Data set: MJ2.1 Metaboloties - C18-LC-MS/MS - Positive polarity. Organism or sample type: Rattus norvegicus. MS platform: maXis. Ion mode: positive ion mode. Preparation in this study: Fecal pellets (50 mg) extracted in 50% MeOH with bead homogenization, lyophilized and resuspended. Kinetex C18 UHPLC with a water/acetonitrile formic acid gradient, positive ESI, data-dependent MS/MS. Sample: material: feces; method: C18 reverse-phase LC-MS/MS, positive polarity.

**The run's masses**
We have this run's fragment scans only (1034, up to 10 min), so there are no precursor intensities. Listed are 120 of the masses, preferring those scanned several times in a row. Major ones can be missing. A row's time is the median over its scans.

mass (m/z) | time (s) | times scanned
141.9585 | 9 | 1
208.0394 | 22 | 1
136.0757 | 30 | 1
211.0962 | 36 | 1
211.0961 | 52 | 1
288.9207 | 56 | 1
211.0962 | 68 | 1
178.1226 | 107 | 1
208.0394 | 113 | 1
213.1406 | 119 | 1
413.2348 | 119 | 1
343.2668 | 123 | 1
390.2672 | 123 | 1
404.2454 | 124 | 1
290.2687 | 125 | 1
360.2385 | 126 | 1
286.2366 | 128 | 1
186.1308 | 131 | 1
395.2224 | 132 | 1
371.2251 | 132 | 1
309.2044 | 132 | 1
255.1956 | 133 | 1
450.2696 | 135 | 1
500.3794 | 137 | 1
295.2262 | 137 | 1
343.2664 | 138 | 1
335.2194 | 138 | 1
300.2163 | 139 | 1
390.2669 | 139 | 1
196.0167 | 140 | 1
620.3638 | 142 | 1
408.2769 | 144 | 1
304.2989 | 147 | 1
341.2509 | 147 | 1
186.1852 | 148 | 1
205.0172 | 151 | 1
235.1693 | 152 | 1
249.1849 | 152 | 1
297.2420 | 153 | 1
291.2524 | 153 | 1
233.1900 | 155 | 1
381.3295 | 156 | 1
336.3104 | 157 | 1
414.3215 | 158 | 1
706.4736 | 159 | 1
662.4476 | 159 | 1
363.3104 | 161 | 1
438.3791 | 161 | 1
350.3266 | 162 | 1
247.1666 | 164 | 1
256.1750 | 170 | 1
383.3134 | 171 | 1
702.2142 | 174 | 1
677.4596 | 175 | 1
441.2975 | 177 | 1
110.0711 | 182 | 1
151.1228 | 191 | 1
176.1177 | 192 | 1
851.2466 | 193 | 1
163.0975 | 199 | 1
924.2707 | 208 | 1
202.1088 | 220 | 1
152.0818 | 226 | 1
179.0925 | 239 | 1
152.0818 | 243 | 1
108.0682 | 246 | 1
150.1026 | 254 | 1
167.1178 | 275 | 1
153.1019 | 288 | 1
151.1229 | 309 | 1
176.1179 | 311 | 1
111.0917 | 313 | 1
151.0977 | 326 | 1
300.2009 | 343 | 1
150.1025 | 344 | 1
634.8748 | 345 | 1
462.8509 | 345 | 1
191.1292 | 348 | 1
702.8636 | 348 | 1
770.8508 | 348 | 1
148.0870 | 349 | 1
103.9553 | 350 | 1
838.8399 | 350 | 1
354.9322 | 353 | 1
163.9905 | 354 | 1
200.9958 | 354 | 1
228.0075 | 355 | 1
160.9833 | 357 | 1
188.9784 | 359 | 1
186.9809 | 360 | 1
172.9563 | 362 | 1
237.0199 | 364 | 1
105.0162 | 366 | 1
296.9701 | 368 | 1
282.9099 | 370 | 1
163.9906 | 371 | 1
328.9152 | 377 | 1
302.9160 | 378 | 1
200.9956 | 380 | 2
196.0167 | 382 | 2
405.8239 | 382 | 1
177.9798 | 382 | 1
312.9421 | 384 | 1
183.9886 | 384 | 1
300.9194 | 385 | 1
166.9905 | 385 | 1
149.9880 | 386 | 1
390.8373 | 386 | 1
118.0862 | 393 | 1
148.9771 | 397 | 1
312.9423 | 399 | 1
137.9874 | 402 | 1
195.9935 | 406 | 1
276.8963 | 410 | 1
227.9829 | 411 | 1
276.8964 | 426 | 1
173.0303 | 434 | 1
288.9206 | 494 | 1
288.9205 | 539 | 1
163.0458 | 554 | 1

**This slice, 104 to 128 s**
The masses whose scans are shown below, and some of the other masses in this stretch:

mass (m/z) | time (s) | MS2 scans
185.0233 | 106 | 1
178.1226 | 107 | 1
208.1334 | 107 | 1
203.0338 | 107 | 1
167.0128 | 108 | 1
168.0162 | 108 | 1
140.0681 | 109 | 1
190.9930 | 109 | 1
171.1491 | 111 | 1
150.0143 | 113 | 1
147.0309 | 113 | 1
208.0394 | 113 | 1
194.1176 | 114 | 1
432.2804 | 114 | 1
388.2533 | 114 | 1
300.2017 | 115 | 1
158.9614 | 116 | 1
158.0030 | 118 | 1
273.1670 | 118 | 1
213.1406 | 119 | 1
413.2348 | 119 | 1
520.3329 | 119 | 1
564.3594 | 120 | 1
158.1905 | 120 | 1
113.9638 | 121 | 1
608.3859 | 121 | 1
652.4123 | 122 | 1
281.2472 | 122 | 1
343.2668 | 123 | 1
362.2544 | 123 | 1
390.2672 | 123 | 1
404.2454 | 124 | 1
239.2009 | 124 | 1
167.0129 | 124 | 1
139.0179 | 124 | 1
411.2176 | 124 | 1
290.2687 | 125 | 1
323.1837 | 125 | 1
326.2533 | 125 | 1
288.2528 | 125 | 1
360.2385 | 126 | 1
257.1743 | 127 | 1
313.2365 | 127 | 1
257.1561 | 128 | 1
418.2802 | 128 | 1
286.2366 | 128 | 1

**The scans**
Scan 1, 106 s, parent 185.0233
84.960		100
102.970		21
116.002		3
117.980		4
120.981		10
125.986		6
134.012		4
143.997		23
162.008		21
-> Likely calcium adduct ion: CaC5H9N2O3+. (p = 0.93)

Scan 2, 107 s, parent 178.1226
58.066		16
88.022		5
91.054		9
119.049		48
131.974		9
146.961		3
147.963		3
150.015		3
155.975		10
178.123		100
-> Composition C11H16NO+; not identified further. (p = 1.00).
Structure candidates for C11H16NO [M]+, most likely first:
  trimethyl(phenacyl)azanium, C[N+](C)(C)CC(=O)c1ccccc1 (23%)
  (3-formylphenyl)methyl-trimethylazanium, C[N+](C)(C)Cc1cccc(C=O)c1 (18%)
  (2-formylphenyl)methyl-trimethylazanium, C[N+](C)(C)Cc1ccccc1C=O (17%)
  (4-formylphenyl)methyl-trimethylazanium, C[N+](C)(C)Cc1ccc(C=O)cc1 (4%)
  none of these (38%)
Peak formulas, by exact mass:
  m/z 58.066 C3H8N+ (C8H8O lost)
  m/z 91.054 C7H7+ (C4H9NO lost)
  m/z 119.049 C8H7O+ (C3H9N lost)
  m/z 178.123 C11H16NO+ precursor

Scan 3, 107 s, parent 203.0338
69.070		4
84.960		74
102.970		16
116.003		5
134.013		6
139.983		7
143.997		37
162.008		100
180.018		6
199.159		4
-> Likely calcium adduct ion: CaC5H11N2O4+. (p = 0.66)

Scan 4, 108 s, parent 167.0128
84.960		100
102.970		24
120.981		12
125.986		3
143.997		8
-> Reads as inorganic or metal-containing ion. (p = 0.80)

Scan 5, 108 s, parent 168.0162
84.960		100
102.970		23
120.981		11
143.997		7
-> Reads as inorganic or metal-containing ion. (p = 0.80)

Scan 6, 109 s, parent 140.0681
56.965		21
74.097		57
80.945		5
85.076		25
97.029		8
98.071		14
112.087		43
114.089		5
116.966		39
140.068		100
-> Fragments with one fitting formula: 98.071 C4H8N3+.

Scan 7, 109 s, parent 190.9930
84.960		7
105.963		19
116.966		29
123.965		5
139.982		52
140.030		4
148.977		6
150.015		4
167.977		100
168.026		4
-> Reads as inorganic or metal-containing ion. (p = 0.80)

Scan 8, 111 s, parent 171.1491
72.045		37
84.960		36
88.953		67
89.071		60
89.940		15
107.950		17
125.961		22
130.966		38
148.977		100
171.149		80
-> Ion formula probably C9H19N2O+. Much of the strong signal is not assigned to this ion.

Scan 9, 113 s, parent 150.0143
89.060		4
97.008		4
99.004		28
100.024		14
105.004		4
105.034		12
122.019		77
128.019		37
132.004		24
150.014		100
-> Likely magnesium adduct ion: MgC4H7O3Na+. (p = 0.51)

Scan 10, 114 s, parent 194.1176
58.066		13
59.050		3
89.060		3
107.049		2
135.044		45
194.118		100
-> [M]+ of C11H16NO2; best candidate, uncertain: (4-carboxyphenyl)methyl-trimethylazanium, C[N+](C)(C)Cc1ccc(C(=O)O)cc1. (p = 0.57).
Structure candidates for C11H16NO2 [M]+, most likely first:
  (4-carboxyphenyl)methyl-trimethylazanium, C[N+](C)(C)Cc1ccc(C(=O)O)cc1 (57%)
  (3-carboxyphenyl)methyl-trimethylazanium, C[N+](C)(C)Cc1cccc(C(=O)O)c1 (6%)
  none of these (37%)
Peak formulas, by exact mass:
  m/z 58.066 C3H8N+ (C8H8O2 lost)
  m/z 59.050 C3H7O+ (C8H9NO lost)
  m/z 107.049 C7H7O+ (C4H9NO lost)
  m/z 135.044 C8H7O2+ (C3H9N lost)
  m/z 194.118 C11H16NO2+ precursor

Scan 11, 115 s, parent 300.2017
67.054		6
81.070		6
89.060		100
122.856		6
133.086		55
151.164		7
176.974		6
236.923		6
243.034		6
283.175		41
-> [M+NH4]+ of C12H26O7: Hexaethylene glycol, OCCOCCOCCOCCOCCOCCO, or an isomer much like it. (p = 0.91).
Structure candidates for C12H26O7 [M+NH4]+, most likely first:
  Hexaethylene glycol, OCCOCCOCCOCCOCCOCCO (45%)
  none of these (55%)
Peak formulas, by exact mass:
  m/z 67.054 C5H7+
  m/z 81.070 C6H9+
  m/z 89.060 C4H9O2+
  m/z 133.086 C6H13O3+
  m/z 283.175 C12H27O7+ (NH3 lost)

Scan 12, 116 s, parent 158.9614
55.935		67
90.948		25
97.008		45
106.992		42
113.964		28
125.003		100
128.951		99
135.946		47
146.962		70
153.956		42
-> Reads as salt cluster ion. (p = 0.80)

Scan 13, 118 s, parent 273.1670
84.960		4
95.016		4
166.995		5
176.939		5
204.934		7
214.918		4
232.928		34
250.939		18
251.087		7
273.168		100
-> Reads as inorganic or metal-containing ion. (p = 0.80)

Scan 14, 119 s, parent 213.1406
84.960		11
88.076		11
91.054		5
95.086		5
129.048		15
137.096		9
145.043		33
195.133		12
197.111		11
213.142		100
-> Fragments with one fitting formula: 95.086 C7H11+, 91.054 C7H7+. Possible markers: 91.054 (benzyl or tropylium).

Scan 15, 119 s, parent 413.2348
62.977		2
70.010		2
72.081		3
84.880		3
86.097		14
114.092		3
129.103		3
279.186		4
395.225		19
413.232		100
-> Mass differences fit H2O to 395.225. Fragments with one fitting formula: 129.103 C6H13N2O+, 86.097 C5H12N+, 72.081 C4H10N+. Possible markers: 86.097 (leucine or isoleucine immonium). Tentative formulas, best first: C25H34ClN2O+ 0.20.

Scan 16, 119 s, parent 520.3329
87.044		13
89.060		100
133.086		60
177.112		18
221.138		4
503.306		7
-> [M+NH4]+ of undecaethylene glycol (C22H46O12); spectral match. OCCOCCOCCOCCOCCOCCOCCOCCOCCOCCOCCO.
Peak formulas, by exact mass:
  m/z 87.044 C4H7O2+
  m/z 89.060 C4H9O2+ (piece *CCOCCO)
  m/z 133.086 C6H13O3+ (piece *CCOCCOCCO)
  m/z 177.112 C8H17O4+ (piece *CCOCCOCCOCCO)
  m/z 221.138 C10H21O5+ (piece *CCOCCOCCOCCOCCO)
  m/z 503.306 C22H47O12+ (NH3 lost)

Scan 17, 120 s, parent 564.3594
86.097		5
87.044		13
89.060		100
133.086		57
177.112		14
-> Composition C24H54NO13+; not identified further. (p = 1.00).
Peak formulas, by exact mass:
  m/z 87.044 C4H7O2+
  m/z 89.060 C4H9O2+
  m/z 133.086 C6H13O3+
  m/z 177.112 C8H17O4+

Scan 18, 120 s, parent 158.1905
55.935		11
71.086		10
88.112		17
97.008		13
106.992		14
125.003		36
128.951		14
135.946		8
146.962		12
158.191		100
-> Likely formula C10H23N ([M+H]+, ion C10H24N+).

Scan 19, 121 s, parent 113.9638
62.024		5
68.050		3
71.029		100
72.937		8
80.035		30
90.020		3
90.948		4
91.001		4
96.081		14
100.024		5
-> Likely iron adduct ion: FeC2H4NO+. A better scan would help confirm this. (p = 0.95)

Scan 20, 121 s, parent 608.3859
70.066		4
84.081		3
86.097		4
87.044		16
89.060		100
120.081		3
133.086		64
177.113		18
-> [M+NH4]+ of C26H54O14: HO-PEG13-OH, OCCOCCOCCOCCOCCOCCOCCOCCOCCOCCOCCOCCOCCO. (p = 0.95).
Structure candidates for C26H54O14 [M+NH4]+, most likely first:
  HO-PEG13-OH, OCCOCCOCCOCCOCCOCCOCCOCCOCCOCCOCCOCCOCCO (95%)
  none of these (5%)
Peak formulas, by exact mass:
  m/z 87.044 C4H7O2+
  m/z 89.060 C4H9O2+ (piece *CCOCCO)
  m/z 133.086 C6H13O3+ (piece *CCOCCOCCO)
  m/z 177.113 C8H17O4+ (piece *CCOCCOCCOCCO)

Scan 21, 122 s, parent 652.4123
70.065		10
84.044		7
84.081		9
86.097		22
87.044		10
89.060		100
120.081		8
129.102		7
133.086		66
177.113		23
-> Ion formula probably C28H62NO15+. (p = 0.90). Class: Organooxygen compounds.
Peak formulas, by exact mass:
  m/z 87.044 C4H7O2+
  m/z 89.060 C4H9O2+
  m/z 133.086 C6H13O3+
  m/z 177.113 C8H17O4+

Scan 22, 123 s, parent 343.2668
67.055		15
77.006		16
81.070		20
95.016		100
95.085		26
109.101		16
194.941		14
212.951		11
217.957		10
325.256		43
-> Mass differences fit H2O to 325.256. Fragments with one fitting formula: 109.101 C8H13+, 95.085 C7H11+, 81.070 C6H9+, 67.055 C5H7+. Tentative formulas, best first: C20H39O2S+ 0.13.

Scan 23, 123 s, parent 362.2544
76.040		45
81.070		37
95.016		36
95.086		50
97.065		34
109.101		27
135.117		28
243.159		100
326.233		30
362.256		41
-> Likely formula C18H35NO6 ([M+H]+, ion C18H36NO6+). (p = 0.90).
Structure candidates for C18H35NO6 [M+H]+, most likely first:
  O=C(O)CNC(=O)CCCCCCCC(O)C(O)CCCCCCO (in silico) (18%)
  none of these (82%)
Peak formulas, by exact mass:
  m/z 76.040 C2H6NO2+
  m/z 81.070 C6H9+
  m/z 95.086 C7H11+
  m/z 97.065 C6H9O+
  m/z 109.101 C8H13+
  m/z 135.117 C10H15+
  m/z 243.159 C13H23O4+ (C5H13NO2 lost)
  m/z 326.233 C18H32NO4+ (2 H2O lost)
  m/z 362.256 C18H36NO6+ precursor

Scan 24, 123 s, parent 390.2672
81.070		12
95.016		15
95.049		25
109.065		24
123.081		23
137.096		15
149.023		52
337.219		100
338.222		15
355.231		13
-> Mass differences fit H2O + NH3 to 355.231. Tentative formulas, best first: C20H40NO4S+ 0.88. Top candidate: [M+H]+ of C20H39NO4S. Assuming C20H40NO4S+: peaks explained: 355.231 C20H35O3S+, 337.219 C20H33O2S+, 137.096 C9H13O+, 123.081 C8H11O+, 109.065 C7H9O+, 95.049 C6H7O+, 95.016 C2H7O2S+, 81.070 C6H9+.

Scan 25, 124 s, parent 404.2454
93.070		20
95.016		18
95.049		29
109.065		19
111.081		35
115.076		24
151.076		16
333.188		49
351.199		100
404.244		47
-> Tentative formulas, best first: C20H38NO5S+ 0.72. Top candidate: [M+H]+ of C20H37NO5S. Assuming C20H38NO5S+: assigned product ions: 351.199 C20H31O3S+, 333.188 C20H29O2S+, 151.076 C9H11O2+, 115.076 C6H11O2+, 111.081 C7H11O+, 109.065 C7H9O+, 95.049 C6H7O+, 95.016 C2H7O2S+, 93.070 C7H9+.

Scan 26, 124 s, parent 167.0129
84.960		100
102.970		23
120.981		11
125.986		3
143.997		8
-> Reads as inorganic or metal-containing ion. (p = 0.80)

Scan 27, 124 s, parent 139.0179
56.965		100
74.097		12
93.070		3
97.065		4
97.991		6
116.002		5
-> Reads as inorganic or metal-containing ion. (p = 0.80)

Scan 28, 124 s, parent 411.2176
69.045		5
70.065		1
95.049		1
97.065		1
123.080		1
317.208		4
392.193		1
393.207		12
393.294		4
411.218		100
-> Mass differences fit H2O to 393.207. Fragments with one fitting formula: 97.065 C6H9O+, 95.049 C6H7O+, 70.065 C4H8N+, 69.045 C3H5N2+. Tentative formulas, best first: C18H31N6O3S+ 0.11.

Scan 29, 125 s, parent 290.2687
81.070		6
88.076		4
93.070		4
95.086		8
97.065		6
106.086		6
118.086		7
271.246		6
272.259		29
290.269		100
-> Ion formula probably C16H36NO3+. (p = 0.82).
Peak formulas, by exact mass:
  m/z 81.070 C6H9+
  m/z 88.076 C4H10NO+
  m/z 93.070 C7H9+
  m/z 95.086 C7H11+
  m/z 97.065 C6H9O+
  m/z 106.086 C4H12NO2+ (C12H24O lost)
  m/z 118.086 C5H12NO2+ (C11H24O lost)
  m/z 272.259 C16H34NO2+ (H2O lost)
  m/z 290.269 C16H36NO3+ precursor

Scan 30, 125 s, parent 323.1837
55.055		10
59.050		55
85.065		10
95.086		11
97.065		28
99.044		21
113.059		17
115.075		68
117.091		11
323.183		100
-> Tentative formulas, best first: C18H27O5+ 0.70. Assuming C18H27O5+: fragments: 117.091 C6H13O2+, 115.075 C6H11O2+, 113.059 C6H9O2+, 99.044 C5H7O2+, 97.065 C6H9O+, 95.086 C7H11+, 85.065 C5H9O+, 59.050 C3H7O+, 55.055 C4H7+.

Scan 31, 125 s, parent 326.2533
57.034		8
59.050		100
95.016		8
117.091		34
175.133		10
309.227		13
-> [M+NH4]+ of C15H32O6; best candidate, uncertain: PPG (5), CC(O)COC(C)COC(C)COC(C)COC(C)CO. (p = 0.70).
Structure candidates for C15H32O6 [M+NH4]+, most likely first:
  PPG (5), CC(O)COC(C)COC(C)COC(C)COC(C)CO (70%)
  OCCCOCCCOCCCOCCCOCCCO (9%)
  CC(O)COCC(C)OC(C)COCC(C)OC(C)CO (3%)
  none of these (18%)
Peak formulas, by exact mass:
  m/z 57.034 C3H5O+
  m/z 59.050 C3H7O+
  m/z 117.091 C6H13O2+
  m/z 175.133 C9H19O3+
  m/z 309.227 C15H33O6+ (NH3 lost)

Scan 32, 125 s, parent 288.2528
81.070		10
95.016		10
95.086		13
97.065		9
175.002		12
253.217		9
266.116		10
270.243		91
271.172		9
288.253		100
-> Composition C16H34NO3+; not identified further. (p = 0.92).
Peak formulas, by exact mass:
  m/z 81.070 C6H9+
  m/z 95.086 C7H11+
  m/z 97.065 C6H9O+
  m/z 253.217 C16H29O2+ (H2O + NH3 lost)
  m/z 270.243 C16H32NO2+ (H2O lost)
  m/z 288.253 C16H34NO3+ precursor

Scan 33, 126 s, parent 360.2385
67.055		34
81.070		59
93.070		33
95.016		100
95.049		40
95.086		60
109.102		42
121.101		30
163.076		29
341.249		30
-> Fragments with one fitting formula: 121.101 C9H13+, 109.102 C8H13+, 95.086 C7H11+, 95.049 C6H7O+, 93.070 C7H9+, 81.070 C6H9+, 67.055 C5H7+.

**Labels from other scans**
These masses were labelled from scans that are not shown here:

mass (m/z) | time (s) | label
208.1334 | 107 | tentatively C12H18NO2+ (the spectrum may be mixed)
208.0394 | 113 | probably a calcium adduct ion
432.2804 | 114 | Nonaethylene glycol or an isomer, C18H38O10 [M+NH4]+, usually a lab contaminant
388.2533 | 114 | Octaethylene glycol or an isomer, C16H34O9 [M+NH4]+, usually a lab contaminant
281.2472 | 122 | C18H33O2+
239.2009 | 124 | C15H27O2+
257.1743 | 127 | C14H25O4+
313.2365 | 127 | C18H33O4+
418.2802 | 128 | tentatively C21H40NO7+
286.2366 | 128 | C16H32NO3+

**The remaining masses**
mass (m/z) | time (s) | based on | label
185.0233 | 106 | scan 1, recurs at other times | probably a calcium adduct ion (perhaps background, or a peak's tail)
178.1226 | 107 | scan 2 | C11H16NO+
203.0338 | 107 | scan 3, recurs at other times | probably a calcium adduct ion (perhaps background, or a peak's tail)
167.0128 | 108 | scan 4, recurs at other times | probably an inorganic or metal-containing ion (perhaps background, or a peak's tail)
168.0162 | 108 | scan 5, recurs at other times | probably an inorganic or metal-containing ion (perhaps background, or a peak's tail)
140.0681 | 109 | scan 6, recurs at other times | unlabelled (perhaps background, or a peak's tail)
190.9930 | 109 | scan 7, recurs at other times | probably an inorganic or metal-containing ion (perhaps background, or a peak's tail)
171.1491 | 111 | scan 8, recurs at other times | tentatively C9H19N2O+ (the spectrum may be mixed) (perhaps background, or a peak's tail)
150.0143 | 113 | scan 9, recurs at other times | probably a magnesium adduct ion (perhaps background, or a peak's tail)
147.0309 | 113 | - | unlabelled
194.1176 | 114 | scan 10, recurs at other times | tentatively (4-carboxyphenyl)methyl-trimethylazanium, C11H16NO2 [M]+, usually a lab contaminant (perhaps background, or a peak's tail)
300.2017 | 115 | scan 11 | Hexaethylene glycol or an isomer, C12H26O7 [M+NH4]+, usually a lab contaminant
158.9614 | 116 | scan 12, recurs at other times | probably a salt cluster ion (perhaps background, or a peak's tail)
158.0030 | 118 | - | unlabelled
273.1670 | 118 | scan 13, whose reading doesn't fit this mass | unlabelled
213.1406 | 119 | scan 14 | unlabelled
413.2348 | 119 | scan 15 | unlabelled
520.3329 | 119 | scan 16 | putatively undecaethylene glycol, C22H46O12 [M+NH4]+, usually a lab contaminant
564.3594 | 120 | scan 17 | C24H54NO13+
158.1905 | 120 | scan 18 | probably C10H23N [M+H]+
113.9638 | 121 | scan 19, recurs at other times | probably an iron adduct ion (perhaps background, or a peak's tail)
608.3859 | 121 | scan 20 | HO-PEG13-OH, C26H54O14 [M+NH4]+, usually a lab contaminant
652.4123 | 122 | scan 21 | tentatively C28H62NO15+
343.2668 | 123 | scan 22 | unlabelled
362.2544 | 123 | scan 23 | probably C18H35NO6 [M+H]+
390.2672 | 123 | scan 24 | unlabelled
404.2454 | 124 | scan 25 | unlabelled
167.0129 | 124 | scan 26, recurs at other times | probably an inorganic or metal-containing ion (perhaps background, or a peak's tail)
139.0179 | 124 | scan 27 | probably an inorganic or metal-containing ion
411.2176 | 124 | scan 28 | unlabelled
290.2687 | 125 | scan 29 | tentatively C16H36NO3+
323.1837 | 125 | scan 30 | unlabelled
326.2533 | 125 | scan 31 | tentatively PPG (5), C15H32O6 [M+NH4]+, usually a lab contaminant
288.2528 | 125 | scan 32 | C16H34NO3+
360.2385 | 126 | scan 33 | unlabelled
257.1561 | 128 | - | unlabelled